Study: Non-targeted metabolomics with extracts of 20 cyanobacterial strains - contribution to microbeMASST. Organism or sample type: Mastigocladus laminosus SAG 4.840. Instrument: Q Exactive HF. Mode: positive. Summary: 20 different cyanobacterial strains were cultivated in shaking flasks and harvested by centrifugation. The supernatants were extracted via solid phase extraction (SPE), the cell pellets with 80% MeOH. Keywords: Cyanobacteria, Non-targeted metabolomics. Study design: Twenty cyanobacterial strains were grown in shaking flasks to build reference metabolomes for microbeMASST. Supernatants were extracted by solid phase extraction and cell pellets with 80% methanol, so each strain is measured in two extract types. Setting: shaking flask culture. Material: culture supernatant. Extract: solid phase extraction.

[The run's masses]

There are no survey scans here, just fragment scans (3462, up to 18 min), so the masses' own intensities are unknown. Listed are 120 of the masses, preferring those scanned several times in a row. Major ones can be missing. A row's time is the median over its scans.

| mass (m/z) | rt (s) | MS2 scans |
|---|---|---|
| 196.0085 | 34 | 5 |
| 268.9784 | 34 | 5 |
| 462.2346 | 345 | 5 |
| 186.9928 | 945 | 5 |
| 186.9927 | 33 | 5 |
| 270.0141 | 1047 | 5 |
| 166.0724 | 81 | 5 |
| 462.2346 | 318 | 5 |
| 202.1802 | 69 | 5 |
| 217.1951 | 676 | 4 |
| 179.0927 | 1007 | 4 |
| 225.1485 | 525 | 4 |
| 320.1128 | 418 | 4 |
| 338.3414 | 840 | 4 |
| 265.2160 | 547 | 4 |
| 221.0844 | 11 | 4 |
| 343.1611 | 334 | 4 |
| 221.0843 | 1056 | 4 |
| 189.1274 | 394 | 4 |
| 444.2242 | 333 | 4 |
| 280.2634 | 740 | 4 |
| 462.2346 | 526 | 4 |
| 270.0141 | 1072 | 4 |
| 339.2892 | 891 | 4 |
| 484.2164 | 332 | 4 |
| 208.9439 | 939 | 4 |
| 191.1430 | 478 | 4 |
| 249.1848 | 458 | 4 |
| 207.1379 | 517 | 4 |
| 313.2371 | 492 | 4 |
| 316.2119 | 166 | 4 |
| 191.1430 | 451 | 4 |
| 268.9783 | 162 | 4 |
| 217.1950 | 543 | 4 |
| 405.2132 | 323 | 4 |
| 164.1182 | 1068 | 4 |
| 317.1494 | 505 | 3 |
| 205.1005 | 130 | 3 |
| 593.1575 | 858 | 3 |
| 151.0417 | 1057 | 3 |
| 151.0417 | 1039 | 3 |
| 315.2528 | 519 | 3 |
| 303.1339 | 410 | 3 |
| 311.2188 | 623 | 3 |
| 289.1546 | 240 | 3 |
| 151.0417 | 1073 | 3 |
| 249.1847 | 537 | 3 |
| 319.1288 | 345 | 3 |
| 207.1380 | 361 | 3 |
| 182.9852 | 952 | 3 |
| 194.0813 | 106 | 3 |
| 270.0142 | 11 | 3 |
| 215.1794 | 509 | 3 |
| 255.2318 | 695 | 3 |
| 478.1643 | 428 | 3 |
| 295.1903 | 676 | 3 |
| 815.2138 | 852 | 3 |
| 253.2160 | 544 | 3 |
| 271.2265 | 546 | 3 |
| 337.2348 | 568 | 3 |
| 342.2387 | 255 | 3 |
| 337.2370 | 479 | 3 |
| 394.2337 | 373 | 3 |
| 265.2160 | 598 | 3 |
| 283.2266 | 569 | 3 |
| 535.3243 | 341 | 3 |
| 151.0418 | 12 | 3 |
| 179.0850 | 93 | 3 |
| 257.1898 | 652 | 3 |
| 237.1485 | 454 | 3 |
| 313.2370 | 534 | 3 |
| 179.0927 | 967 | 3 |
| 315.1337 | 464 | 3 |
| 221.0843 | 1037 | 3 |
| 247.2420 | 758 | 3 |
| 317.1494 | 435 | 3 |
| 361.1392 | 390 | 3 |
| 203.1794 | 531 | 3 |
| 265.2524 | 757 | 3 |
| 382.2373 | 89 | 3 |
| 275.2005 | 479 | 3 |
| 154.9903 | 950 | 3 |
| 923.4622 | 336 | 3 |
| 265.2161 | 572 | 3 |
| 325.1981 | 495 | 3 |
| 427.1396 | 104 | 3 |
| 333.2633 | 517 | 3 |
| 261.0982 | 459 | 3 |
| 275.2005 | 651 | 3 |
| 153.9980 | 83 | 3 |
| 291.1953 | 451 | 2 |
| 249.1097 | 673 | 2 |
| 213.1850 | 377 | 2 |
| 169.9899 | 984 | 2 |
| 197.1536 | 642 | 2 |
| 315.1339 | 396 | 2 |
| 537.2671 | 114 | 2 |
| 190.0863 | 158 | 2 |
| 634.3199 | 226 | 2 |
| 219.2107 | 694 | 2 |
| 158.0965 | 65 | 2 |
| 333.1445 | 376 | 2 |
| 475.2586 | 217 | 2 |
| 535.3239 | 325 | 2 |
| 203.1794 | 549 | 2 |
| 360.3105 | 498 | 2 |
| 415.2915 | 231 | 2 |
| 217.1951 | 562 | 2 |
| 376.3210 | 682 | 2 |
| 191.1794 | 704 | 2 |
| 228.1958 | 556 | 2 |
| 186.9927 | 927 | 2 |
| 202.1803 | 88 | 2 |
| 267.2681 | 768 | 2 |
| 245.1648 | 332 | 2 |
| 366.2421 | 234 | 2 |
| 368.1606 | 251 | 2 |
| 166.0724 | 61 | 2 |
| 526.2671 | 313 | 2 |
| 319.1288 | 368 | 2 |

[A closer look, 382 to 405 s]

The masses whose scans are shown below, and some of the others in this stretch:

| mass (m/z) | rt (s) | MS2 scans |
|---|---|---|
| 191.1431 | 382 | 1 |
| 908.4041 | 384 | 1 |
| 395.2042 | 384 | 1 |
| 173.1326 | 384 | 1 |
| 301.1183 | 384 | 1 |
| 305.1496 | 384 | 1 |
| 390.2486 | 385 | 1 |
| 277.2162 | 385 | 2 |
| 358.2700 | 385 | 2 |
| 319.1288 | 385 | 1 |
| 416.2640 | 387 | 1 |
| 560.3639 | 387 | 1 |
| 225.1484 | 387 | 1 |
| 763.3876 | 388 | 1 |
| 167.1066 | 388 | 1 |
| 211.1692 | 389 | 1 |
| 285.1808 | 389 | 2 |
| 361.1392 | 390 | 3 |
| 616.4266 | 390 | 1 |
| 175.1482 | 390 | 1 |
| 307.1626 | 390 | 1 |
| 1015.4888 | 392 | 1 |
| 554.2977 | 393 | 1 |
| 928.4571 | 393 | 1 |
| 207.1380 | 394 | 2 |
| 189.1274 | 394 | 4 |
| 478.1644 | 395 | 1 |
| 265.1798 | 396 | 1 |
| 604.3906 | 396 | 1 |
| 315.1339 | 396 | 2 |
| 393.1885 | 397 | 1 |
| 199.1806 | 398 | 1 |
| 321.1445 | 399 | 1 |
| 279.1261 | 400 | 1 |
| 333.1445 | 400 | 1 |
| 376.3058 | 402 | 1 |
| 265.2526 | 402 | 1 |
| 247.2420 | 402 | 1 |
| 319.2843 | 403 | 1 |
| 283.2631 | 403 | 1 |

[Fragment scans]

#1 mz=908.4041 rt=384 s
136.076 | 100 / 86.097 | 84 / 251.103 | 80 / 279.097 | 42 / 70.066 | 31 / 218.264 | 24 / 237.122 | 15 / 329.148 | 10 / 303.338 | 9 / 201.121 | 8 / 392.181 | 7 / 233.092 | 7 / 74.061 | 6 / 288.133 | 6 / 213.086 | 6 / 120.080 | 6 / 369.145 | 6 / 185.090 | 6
Small ions: 136.076 C8H10NO+, 86.097 C5H12N+, 74.061 C3H8NO+. Often a marker: 136.076 (tyrosine immonium), 86.097 (leucine or isoleucine immonium); isomers are possible.

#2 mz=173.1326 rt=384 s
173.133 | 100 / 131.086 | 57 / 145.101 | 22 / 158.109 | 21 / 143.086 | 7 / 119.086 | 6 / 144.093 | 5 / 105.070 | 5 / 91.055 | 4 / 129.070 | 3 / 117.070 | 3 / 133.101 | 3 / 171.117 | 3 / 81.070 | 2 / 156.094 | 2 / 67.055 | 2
Ion formula C13H17+; adduct and structure open.
Assigned peaks: 91.055 C7H7+; 105.070 C8H9+; 117.070 C9H9+; 119.086 C9H11+; 129.070 C10H9+; 131.086 C10H11+; 133.101 C10H13+; 143.086 C11H11+; 145.101 C11H13+; 158.109 C12H14+•; 173.133 C13H17+ precursor

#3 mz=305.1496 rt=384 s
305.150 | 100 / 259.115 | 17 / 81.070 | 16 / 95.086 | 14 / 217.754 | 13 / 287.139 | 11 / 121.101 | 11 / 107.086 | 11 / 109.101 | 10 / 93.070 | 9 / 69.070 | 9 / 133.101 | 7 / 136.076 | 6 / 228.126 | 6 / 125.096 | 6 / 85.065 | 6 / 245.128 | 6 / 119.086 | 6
Ion formula probably C16H21N2O4+. This spectrum alone may not be enough to confirm it.
Assigned peaks: 69.070 C5H9+; 81.070 C6H9+; 85.065 C5H9O+; 93.070 C7H9+; 95.086 C7H11+; 107.086 C8H11+; 109.101 C8H13+; 119.086 C9H11+; 121.101 C9H13+; 125.096 C8H13O+; 133.101 C10H13+; 136.076 C8H10NO+; 228.126 C14H16N2O+•; 245.128 C14H17N2O2+; 287.139 C16H19N2O3+; 305.150 C16H21N2O4+ precursor
Chance of each structure for C16H20N2O4 [M+H]+: CCC(C)C(NC(=O)CC1C(=O)Nc2ccccc21)C(=O)O (in silico), p=0.12; none of these, p=0.88

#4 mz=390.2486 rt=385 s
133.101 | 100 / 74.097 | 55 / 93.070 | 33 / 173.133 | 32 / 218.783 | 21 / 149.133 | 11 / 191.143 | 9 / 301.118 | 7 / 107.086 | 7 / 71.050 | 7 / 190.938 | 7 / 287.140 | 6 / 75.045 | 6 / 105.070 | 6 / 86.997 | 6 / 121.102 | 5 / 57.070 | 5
Ion formula C19H36NO7+; adduct and structure open. This ion alone may not settle the call.
Assigned peaks: 57.070 C4H9+; 71.050 C4H7O+; 75.045 C3H7O2+; 93.070 C7H9+; 105.070 C8H9+; 107.086 C8H11+; 121.102 C9H13+; 133.101 C10H13+; 149.133 C11H17+; 173.133 C13H17+; 191.143 C13H19O+

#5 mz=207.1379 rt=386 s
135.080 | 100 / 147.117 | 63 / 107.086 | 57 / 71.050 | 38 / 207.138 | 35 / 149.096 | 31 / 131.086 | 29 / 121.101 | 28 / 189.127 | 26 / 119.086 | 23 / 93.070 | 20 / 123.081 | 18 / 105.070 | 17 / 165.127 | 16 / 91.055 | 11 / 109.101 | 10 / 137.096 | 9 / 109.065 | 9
Ion formula C13H19O2+; adduct and structure open.
Assigned peaks: 71.050 C4H7O+; 91.055 C7H7+; 93.070 C7H9+; 105.070 C8H9+; 107.086 C8H11+; 109.065 C7H9O+; 109.101 C8H13+; 119.086 C9H11+; 121.101 C9H13+; 123.081 C8H11O+; 131.086 C10H11+; 135.080 C9H11O+; 137.096 C9H13O+; 147.117 C11H15+; 149.096 C10H13O+; 165.127 C11H17O+; 189.127 C13H17O+; 207.138 C13H19O2+ precursor

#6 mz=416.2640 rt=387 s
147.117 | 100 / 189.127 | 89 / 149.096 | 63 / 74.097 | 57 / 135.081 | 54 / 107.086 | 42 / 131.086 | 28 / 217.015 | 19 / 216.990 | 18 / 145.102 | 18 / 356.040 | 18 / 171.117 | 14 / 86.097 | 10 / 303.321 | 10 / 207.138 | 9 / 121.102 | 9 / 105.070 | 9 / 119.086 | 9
Ion formula C21H38NO7+; adduct and structure open.
Assigned peaks: 105.070 C8H9+; 107.086 C8H11+; 119.086 C9H11+; 121.102 C9H13+; 131.086 C10H11+; 135.081 C9H11O+; 145.102 C11H13+; 147.117 C11H15+; 149.096 C10H13O+; 171.117 C13H15+; 189.127 C13H17O+; 207.138 C13H19O2+

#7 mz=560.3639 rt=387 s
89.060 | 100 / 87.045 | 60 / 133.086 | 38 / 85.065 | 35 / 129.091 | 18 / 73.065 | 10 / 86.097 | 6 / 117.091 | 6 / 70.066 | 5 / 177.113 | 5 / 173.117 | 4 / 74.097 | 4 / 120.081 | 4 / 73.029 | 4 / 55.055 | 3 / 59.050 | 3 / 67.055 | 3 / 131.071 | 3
C25H54NO12+; most likely C25H50O12 as [M+NH4]+. No structure assigned. Likely class: Organooxygen compounds.
Assigned peaks: 73.065 C4H9O+; 85.065 C5H9O+; 87.045 C4H7O2+; 89.060 C4H9O2+; 117.091 C6H13O2+; 129.091 C7H13O2+; 133.086 C6H13O3+; 173.117 C9H17O3+; 177.113 C8H17O4+
Chance of each structure for C25H50O12 [M+NH4]+: C=CCOCCOCCOCCOCCOCCOCCOCCOCCOCCOCCOCCO, p=0.44; CC(C)(C)OC(=O)CCOCCOCCOCCOCCOCCOCCOCCOCCOCCO, p=0.05; C=C(C)OCCOCCOCCOCCOCCOCCOCCOCCOCCOCCOCCO (in silico), p=0.03; none of these, p=0.48

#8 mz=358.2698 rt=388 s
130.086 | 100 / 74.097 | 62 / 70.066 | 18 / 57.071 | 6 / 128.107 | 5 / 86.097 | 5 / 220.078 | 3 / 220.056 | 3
Ion formula probably C18H36N3O4+.
Assigned peaks: 57.071 C4H9+; 70.066 C4H8N+; 74.097 C4H12N+; 86.097 C5H12N+; 128.107 C7H14NO+; 130.086 C6H12NO2+

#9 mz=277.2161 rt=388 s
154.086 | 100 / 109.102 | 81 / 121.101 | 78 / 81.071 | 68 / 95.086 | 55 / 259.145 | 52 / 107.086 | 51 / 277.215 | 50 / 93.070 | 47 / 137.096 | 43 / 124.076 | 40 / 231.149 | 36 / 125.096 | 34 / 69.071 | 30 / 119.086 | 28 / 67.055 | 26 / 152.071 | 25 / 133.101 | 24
Small ions: 137.096 C9H13O+, 133.101 C10H13+, 125.096 C8H13O+, 121.101 C9H13+, 119.086 C9H11+, 109.102 C8H13+, 107.086 C8H11+, 95.086 C7H11+, 93.070 C7H9+, 81.071 C6H9+, 69.071 C5H9+.

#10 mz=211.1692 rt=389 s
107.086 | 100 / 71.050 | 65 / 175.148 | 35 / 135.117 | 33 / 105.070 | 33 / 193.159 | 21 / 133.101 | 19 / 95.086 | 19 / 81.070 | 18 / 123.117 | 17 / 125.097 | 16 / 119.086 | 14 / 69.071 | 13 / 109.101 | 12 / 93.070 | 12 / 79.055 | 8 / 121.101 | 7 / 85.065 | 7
C13H23O2+; most likely C13H22O2 as [M+H]+. No structure assigned.
Assigned peaks: 69.071 C5H9+; 71.050 C4H7O+; 79.055 C6H7+; 81.070 C6H9+; 85.065 C5H9O+; 93.070 C7H9+; 95.086 C7H11+; 105.070 C8H9+; 107.086 C8H11+; 109.101 C8H13+; 121.101 C9H13+; 123.117 C9H15+; 125.097 C8H13O+; 133.101 C10H13+; 135.117 C10H15+; 175.148 C13H19+; 193.159 C13H21O+
Chance of each structure for C13H22O2 [M+H]+: CC(=O)CCC=C(C)CCC(=O)C(C)C (in silico), p=0.09; C=C1CCC(O)C(C)(C)C1CCC(C)=O, p=0.07; 4-(4-hydroxy-2,6,6-trimethylcyclohexen-1-yl)butan-2-one, CC(=O)CCC1=C(C)CC(O)CC1(C)C, p=0.04; none of these, p=0.80

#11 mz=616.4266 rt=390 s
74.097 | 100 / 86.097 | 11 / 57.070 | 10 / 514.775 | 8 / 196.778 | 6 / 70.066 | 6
Small ions: 86.097 C5H12N+, 74.097 C4H12N+, 70.066 C4H8N+, 57.070 C4H9+. Ranked ion formulas (unconfirmed): C29H62NO12+ 0.55.

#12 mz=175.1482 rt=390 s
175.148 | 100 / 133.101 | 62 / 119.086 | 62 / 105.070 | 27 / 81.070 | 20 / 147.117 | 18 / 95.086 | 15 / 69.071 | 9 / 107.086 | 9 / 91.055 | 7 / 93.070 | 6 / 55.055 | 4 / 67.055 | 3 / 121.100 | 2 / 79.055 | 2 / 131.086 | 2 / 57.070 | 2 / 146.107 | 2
Ion formula C13H19+; adduct and structure open. May be an in-source fragment.
Assigned peaks: 55.055 C4H7+; 67.055 C5H7+; 69.071 C5H9+; 81.070 C6H9+; 91.055 C7H7+; 93.070 C7H9+; 95.086 C7H11+; 105.070 C8H9+; 107.086 C8H11+; 119.086 C9H11+; 133.101 C10H13+; 147.117 C11H15+; 175.148 C13H19+ precursor

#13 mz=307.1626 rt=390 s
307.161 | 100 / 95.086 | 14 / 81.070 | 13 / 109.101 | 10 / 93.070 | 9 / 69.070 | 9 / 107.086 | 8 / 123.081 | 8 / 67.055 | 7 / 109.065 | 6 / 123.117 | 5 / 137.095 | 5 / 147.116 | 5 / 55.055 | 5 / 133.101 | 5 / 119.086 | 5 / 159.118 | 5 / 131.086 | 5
Small ions: 133.101 C10H13+, 123.117 C9H15+, 123.081 C8H11O+, 119.086 C9H11+, 109.101 C8H13+, 109.065 C7H9O+, 107.086 C8H11+, 95.086 C7H11+, 93.070 C7H9+, 81.070 C6H9+, 69.070 C5H9+.

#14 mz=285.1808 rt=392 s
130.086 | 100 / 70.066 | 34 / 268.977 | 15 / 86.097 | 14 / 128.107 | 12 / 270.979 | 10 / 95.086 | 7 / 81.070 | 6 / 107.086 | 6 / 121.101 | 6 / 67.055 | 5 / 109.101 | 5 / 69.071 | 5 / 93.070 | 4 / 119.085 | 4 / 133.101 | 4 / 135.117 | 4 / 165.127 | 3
C14H25N2O4+; most likely C14H24N2O4 as [M+H]+. No structure assigned. Likely class: Carboxylic acids and derivatives.
Assigned peaks: 67.055 C5H7+; 69.071 C5H9+; 70.066 C4H8N+; 81.070 C6H9+; 86.097 C5H12N+; 93.070 C7H9+; 95.086 C7H11+; 107.086 C8H11+; 109.101 C8H13+; 121.101 C9H13+; 128.107 C7H14NO+; 130.086 C6H12NO2+

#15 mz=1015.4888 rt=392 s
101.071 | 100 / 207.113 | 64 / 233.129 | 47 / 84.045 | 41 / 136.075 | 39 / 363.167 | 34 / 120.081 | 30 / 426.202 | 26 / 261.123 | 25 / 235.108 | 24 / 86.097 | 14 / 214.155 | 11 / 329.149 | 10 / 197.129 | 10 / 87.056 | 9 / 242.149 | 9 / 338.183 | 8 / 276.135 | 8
Small ions: 120.081 C8H10N+, 101.071 C4H9N2O+, 87.056 C3H7N2O+, 86.097 C5H12N+, 84.045 C4H6NO+. Often a marker: 120.081 (phenylalanine immonium), 84.045 (glutamate or glutamine fragment); isomers are possible.

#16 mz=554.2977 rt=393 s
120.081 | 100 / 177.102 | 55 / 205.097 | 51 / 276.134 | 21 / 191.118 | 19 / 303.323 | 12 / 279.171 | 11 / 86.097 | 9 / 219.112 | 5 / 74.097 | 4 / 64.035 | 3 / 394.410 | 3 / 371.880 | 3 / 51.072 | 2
Level 3: related to the [M+H]+ ion of DADLE, CC(C)CC(NC(=O)C(Cc1ccccc1)NC(=O)CNC(=O)C(C)NC(=O)C(N)Cc1ccc(O)cc1)C(=O)O, with -O (-15.9949 Da). Formula C29H39N5O6, [M+H]+. The scaffold is a hypothesis.
Assigned peaks: 86.097 C5H12N+; 120.081 C8H10N+; 177.102 C10H13N2O+; 191.118 C11H15N2O+; 205.097 C11H13N2O2+; 279.171 C15H23N2O3+

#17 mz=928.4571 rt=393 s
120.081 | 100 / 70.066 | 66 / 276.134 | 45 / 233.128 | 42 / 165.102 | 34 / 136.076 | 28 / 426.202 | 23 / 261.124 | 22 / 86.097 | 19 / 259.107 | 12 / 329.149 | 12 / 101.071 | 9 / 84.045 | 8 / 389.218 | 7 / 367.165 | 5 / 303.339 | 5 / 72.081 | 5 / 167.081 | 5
Small ions: 136.076 C8H10NO+, 120.081 C8H10N+, 101.071 C4H9N2O+, 86.097 C5H12N+, 84.045 C4H6NO+. Often a marker: 136.076 (tyrosine immonium), 120.081 (phenylalanine immonium), 86.097 (leucine or isoleucine immonium); isomers are possible.

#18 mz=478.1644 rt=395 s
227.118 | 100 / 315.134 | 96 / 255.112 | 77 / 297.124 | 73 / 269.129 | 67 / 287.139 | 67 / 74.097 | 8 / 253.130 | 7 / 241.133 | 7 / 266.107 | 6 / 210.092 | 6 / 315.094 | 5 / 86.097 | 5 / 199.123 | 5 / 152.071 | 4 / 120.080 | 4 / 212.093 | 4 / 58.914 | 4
Small ions: 86.097 C5H12N+, 74.097 C4H12N+.

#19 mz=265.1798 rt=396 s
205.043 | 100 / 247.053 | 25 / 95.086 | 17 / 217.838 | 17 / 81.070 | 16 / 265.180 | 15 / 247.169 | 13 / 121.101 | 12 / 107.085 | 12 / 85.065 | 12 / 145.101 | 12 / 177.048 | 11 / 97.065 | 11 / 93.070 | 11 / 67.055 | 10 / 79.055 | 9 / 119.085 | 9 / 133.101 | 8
Ion formula C16H25O3+; adduct and structure open. Some main peaks are unassigned, so the spectrum may be mixed.

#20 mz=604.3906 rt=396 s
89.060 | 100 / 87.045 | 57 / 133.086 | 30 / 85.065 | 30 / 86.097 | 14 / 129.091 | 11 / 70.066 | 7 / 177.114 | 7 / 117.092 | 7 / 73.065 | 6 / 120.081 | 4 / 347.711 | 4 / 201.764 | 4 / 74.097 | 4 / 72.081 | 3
Tentatively C=CCOCCOCCOCCOCCOCCOCCOCCOCCOCCOCCOCCOCCO (C27H54O13, [M+NH4]+). Likely class: Organooxygen compounds.
Assigned peaks: 73.065 C4H9O+; 85.065 C5H9O+; 87.045 C4H7O2+; 89.060 C4H9O2+; 117.092 C6H13O2+; 129.091 C7H13O2+; 133.086 C6H13O3+
Chance of each structure for C27H54O13 [M+NH4]+: C=CCOCCOCCOCCOCCOCCOCCOCCOCCOCCOCCOCCOCCO, p=0.54; none of these, p=0.46

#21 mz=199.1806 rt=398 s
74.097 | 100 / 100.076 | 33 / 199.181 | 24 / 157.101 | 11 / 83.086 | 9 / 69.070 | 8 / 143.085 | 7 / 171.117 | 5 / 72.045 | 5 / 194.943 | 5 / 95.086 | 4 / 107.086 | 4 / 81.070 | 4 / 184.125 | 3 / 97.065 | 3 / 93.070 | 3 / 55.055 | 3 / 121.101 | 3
Tentatively 3-cyclohexyl-1,1-diethylurea, CCN(CC)C(=O)NC1CCCCC1 or a related isomer (C11H22N2O, [M+H]+). Likely class: Organic carbonic acids and derivatives.
Assigned peaks: 69.070 C5H9+; 72.045 C3H6NO+; 74.097 C4H12N+; 83.086 C6H11+; 95.086 C7H11+; 100.076 C5H10NO+; 199.181 C11H23N2O+ precursor
Chance of each structure for C11H22N2O [M+H]+: 3-cyclohexyl-1,1-diethylurea, CCN(CC)C(=O)NC1CCCCC1, p=0.27; none of these, p=0.73

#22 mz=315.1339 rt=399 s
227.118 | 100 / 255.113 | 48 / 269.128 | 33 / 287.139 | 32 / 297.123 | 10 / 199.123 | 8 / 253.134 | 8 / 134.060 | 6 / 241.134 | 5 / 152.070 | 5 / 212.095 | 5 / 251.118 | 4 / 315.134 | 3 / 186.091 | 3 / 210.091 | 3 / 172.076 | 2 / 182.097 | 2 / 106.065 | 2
Ion formula C17H19N2O4+; adduct and structure open. Likely class: Tetrapyrroles and derivatives.
Assigned peaks: 134.060 C8H8NO+; 152.070 C8H10NO2+; 199.123 C13H15N2+; 227.118 C14H15N2O+; 241.134 C15H17N2O+; 253.134 C16H17N2O+; 255.113 C15H15N2O2+; 269.128 C16H17N2O2+; 287.139 C16H19N2O3+; 297.123 C17H17N2O3+; 315.134 C17H19N2O4+ precursor

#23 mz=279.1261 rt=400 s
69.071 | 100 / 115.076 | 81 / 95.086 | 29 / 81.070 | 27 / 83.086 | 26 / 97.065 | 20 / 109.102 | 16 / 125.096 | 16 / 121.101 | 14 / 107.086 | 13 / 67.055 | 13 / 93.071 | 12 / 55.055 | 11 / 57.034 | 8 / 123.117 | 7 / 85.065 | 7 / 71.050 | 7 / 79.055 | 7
Formula C12H22O5S ([M+H]+), rings plus double bonds: 2. No structure assigned.
Assigned peaks: 55.055 C4H7+; 57.034 C3H5O+; 67.055 C5H7+; 69.071 C5H9+; 71.050 C4H7O+; 79.055 C6H7+; 81.070 C6H9+; 83.086 C6H11+; 85.065 C5H9O+; 93.071 C7H9+; 95.086 C7H11+; 97.065 C6H9O+; 107.086 C8H11+; 109.102 C8H13+; 115.076 C6H11O2+; 121.101 C9H13+; 123.117 C9H15+; 125.096 C8H13O+

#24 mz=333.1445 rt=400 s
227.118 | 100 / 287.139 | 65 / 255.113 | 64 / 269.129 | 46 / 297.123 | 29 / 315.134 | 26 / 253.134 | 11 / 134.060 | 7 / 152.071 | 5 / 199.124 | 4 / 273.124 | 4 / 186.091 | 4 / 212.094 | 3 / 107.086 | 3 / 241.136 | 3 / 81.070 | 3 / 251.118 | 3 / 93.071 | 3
C17H21N2O5+; most likely C17H20N2O5 as [M+H]+. No structure assigned.
Assigned peaks: 134.060 C8H8NO+; 152.071 C8H10NO2+; 186.091 C12H12NO+; 199.124 C13H15N2+; 227.118 C14H15N2O+; 253.134 C16H17N2O+; 255.113 C15H15N2O2+; 269.129 C16H17N2O2+; 273.124 C15H17N2O3+; 287.139 C16H19N2O3+; 315.134 C17H19N2O4+

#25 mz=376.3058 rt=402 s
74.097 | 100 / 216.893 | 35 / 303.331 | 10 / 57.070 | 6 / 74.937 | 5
Ion formula probably C20H42NO5+.
Assigned peaks: 57.070 C4H9+; 74.097 C4H12N+

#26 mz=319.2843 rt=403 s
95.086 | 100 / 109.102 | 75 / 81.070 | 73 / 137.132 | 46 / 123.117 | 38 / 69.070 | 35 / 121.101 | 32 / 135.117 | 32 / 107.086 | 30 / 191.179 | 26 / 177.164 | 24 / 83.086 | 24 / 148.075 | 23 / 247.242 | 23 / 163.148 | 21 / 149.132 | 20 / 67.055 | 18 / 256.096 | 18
C18H39O4+; most likely C18H38O4 as [M+H]+. No structure assigned.
Assigned peaks: 67.055 C5H7+; 69.070 C5H9+; 81.070 C6H9+; 83.086 C6H11+; 95.086 C7H11+; 107.086 C8H11+; 109.102 C8H13+; 121.101 C9H13+; 123.117 C9H15+; 135.117 C10H15+; 137.132 C10H17+; 149.132 C11H17+; 163.148 C12H19+; 247.242 C18H31+

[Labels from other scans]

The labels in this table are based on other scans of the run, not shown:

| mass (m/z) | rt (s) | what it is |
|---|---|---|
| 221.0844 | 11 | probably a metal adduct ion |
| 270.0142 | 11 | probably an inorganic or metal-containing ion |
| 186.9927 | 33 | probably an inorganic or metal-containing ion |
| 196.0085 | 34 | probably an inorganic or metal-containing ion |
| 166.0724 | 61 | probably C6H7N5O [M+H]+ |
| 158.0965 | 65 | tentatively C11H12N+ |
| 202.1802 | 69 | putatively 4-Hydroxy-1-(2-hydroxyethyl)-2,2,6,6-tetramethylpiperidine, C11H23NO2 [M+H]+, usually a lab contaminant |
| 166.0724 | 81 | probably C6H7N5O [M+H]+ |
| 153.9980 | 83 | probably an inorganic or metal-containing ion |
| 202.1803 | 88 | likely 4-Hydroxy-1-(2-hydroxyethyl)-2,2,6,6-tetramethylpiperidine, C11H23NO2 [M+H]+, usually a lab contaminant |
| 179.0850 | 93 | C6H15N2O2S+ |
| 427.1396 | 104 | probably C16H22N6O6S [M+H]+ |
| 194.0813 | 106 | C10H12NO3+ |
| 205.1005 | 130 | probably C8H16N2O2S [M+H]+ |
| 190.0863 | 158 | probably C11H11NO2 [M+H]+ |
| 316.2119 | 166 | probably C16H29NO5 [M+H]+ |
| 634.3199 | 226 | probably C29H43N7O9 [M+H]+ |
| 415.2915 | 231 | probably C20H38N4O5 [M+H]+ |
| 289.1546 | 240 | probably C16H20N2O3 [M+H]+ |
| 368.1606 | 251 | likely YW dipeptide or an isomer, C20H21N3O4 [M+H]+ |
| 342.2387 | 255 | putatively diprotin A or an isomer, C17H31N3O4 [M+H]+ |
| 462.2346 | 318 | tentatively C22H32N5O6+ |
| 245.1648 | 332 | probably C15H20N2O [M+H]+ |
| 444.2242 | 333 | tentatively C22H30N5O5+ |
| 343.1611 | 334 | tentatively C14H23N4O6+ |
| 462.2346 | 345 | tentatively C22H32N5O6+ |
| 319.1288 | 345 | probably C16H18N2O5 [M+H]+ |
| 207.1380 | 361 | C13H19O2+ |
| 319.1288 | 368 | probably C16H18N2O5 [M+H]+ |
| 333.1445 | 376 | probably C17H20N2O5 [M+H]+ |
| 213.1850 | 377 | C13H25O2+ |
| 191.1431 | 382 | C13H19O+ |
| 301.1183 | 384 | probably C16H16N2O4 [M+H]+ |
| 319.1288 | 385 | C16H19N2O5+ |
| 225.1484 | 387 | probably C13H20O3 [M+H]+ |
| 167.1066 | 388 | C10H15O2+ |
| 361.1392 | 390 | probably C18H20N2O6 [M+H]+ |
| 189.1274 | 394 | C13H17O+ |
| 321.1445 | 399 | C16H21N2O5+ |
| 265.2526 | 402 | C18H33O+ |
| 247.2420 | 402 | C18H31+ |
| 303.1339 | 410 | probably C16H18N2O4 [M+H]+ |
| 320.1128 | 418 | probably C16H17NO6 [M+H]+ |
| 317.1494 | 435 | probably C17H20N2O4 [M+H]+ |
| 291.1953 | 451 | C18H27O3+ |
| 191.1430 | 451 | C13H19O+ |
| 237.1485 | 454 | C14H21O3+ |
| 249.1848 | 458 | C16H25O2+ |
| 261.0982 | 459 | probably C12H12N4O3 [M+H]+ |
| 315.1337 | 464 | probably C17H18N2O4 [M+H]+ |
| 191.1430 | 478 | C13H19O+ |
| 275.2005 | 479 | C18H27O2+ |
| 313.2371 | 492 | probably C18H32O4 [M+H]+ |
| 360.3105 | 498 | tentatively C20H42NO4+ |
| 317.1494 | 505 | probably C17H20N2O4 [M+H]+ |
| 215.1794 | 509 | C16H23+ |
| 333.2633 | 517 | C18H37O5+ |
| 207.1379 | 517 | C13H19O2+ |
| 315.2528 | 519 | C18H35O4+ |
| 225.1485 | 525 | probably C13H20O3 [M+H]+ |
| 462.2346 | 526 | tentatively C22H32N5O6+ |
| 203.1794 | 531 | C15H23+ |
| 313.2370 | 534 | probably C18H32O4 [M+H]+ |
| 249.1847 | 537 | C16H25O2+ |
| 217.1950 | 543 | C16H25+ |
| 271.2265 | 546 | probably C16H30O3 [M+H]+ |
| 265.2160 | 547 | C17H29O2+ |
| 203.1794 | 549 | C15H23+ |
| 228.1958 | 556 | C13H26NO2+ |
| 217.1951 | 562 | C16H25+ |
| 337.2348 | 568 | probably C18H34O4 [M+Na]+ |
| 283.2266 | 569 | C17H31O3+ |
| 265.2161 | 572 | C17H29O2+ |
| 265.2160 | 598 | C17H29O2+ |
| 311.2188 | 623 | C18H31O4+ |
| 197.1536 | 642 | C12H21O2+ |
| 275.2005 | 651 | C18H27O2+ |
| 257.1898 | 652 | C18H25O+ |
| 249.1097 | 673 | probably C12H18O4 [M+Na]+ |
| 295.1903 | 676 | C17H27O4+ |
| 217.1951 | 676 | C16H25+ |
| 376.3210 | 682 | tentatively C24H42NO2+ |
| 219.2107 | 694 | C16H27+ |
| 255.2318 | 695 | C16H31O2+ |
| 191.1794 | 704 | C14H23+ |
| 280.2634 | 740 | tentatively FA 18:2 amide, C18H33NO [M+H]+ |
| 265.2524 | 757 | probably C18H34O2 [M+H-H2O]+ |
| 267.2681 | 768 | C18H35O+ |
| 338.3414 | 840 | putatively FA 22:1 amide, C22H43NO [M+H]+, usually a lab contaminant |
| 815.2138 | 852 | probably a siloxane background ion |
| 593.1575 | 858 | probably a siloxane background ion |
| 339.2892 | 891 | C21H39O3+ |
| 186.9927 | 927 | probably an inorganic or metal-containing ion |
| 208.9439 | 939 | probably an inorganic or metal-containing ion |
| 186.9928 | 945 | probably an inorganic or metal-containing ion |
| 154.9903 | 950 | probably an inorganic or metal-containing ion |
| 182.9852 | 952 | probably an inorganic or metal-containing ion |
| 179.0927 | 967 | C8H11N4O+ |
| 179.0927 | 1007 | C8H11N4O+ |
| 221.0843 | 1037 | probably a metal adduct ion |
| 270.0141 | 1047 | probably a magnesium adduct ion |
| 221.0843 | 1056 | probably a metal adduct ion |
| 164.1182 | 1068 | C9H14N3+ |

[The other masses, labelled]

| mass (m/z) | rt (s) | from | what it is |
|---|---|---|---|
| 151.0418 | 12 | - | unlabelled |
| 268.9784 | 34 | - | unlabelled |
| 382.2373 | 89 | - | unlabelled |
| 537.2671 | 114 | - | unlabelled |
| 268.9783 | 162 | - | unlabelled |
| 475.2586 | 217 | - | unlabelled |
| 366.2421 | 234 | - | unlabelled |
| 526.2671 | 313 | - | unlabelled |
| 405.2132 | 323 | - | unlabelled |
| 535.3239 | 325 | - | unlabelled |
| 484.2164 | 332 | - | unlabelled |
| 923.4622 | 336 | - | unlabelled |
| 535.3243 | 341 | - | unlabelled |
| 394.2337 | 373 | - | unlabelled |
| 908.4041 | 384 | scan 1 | unlabelled |
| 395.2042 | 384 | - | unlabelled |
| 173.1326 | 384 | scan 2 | C13H17+ |
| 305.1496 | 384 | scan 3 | tentatively C16H21N2O4+ |
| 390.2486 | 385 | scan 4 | probably C19H36NO7+ |
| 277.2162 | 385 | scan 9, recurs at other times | unlabelled (perhaps background, or a peak's tail) |
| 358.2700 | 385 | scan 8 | tentatively C18H36N3O4+ |
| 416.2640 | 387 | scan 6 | C21H38NO7+ |
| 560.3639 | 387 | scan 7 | probably C25H50O12 [M+NH4]+, in a PEG-type series, so probably a contaminant |
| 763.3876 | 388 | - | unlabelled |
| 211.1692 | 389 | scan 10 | probably C13H22O2 [M+H]+ |
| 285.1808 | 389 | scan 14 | probably C14H24N2O4 [M+H]+ |
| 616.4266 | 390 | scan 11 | unlabelled |
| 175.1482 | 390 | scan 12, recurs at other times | C13H19+ (perhaps background, or a peak's tail) |
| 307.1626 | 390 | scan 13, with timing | probably [M+Na]+ of the molecule that gives 285.1808 (C14H24N2O4) |
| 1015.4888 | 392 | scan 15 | unlabelled |
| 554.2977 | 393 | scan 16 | probably C29H39N5O6 [M+H]+ |
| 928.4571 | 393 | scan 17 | unlabelled |
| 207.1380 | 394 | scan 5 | C13H19O2+ |
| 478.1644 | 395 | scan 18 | unlabelled |
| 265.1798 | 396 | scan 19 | probably C16H25O3+ (the spectrum may be mixed) |
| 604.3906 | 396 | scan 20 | tentatively C=CCOCCOCCOCCOCCOCCOCCOCCOCCOCCOCCOCCOCCO, C27H54O13 [M+NH4]+, usually a lab contaminant |
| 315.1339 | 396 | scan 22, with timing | probably [M+H-H2O]+ of the molecule that gives 333.1445 (C17H20N2O5) |
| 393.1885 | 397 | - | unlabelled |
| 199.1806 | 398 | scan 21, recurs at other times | tentatively 3-cyclohexyl-1,1-diethylurea or an isomer, C11H22N2O [M+H]+ (perhaps background, or a peak's tail) |
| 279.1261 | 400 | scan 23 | probably C12H22O5S [M+H]+ |
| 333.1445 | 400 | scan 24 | probably C17H20N2O5 [M+H]+ |
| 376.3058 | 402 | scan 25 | tentatively C20H42NO5+ |
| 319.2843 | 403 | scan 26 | probably C18H38O4 [M+H]+ |
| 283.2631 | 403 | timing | probably [M+H-2H2O]+ of the molecule that gives 319.2843 (C18H38O4) |
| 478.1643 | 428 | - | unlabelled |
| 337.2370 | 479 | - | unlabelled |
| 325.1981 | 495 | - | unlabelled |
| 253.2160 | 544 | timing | probably [M+H-H2O]+ of the molecule that gives 271.2265 (C16H30O3) |
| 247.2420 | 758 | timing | probably [M+H-2H2O]+ of the molecule that gives 265.2524 (C18H34O2) |
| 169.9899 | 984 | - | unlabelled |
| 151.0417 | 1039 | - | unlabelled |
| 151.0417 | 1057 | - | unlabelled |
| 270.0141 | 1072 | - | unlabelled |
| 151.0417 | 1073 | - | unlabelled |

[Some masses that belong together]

- At 389 s, 2 masses probably come from one molecule, C14H24N2O4: 285.1808 [M+H]+ and 307.1626 [M+Na]+.
- At 400 s, 2 masses probably come from one molecule, C17H20N2O5: 333.1445 [M+H]+ and 315.1339 [M+H-H2O]+.
- At 403 s, 2 masses probably come from one molecule, C18H38O4: 319.2843 [M+H]+ and 283.2631 [M+H-2H2O]+.
- At 546 s, 2 masses probably come from one molecule, C16H30O3: 271.2265 [M+H]+ and 253.2160 [M+H-H2O]+.
- At 757 s, 2 masses probably come from one molecule, C18H34O2: 265.2524 [M+H-H2O]+ and 247.2420 [M+H-2H2O]+.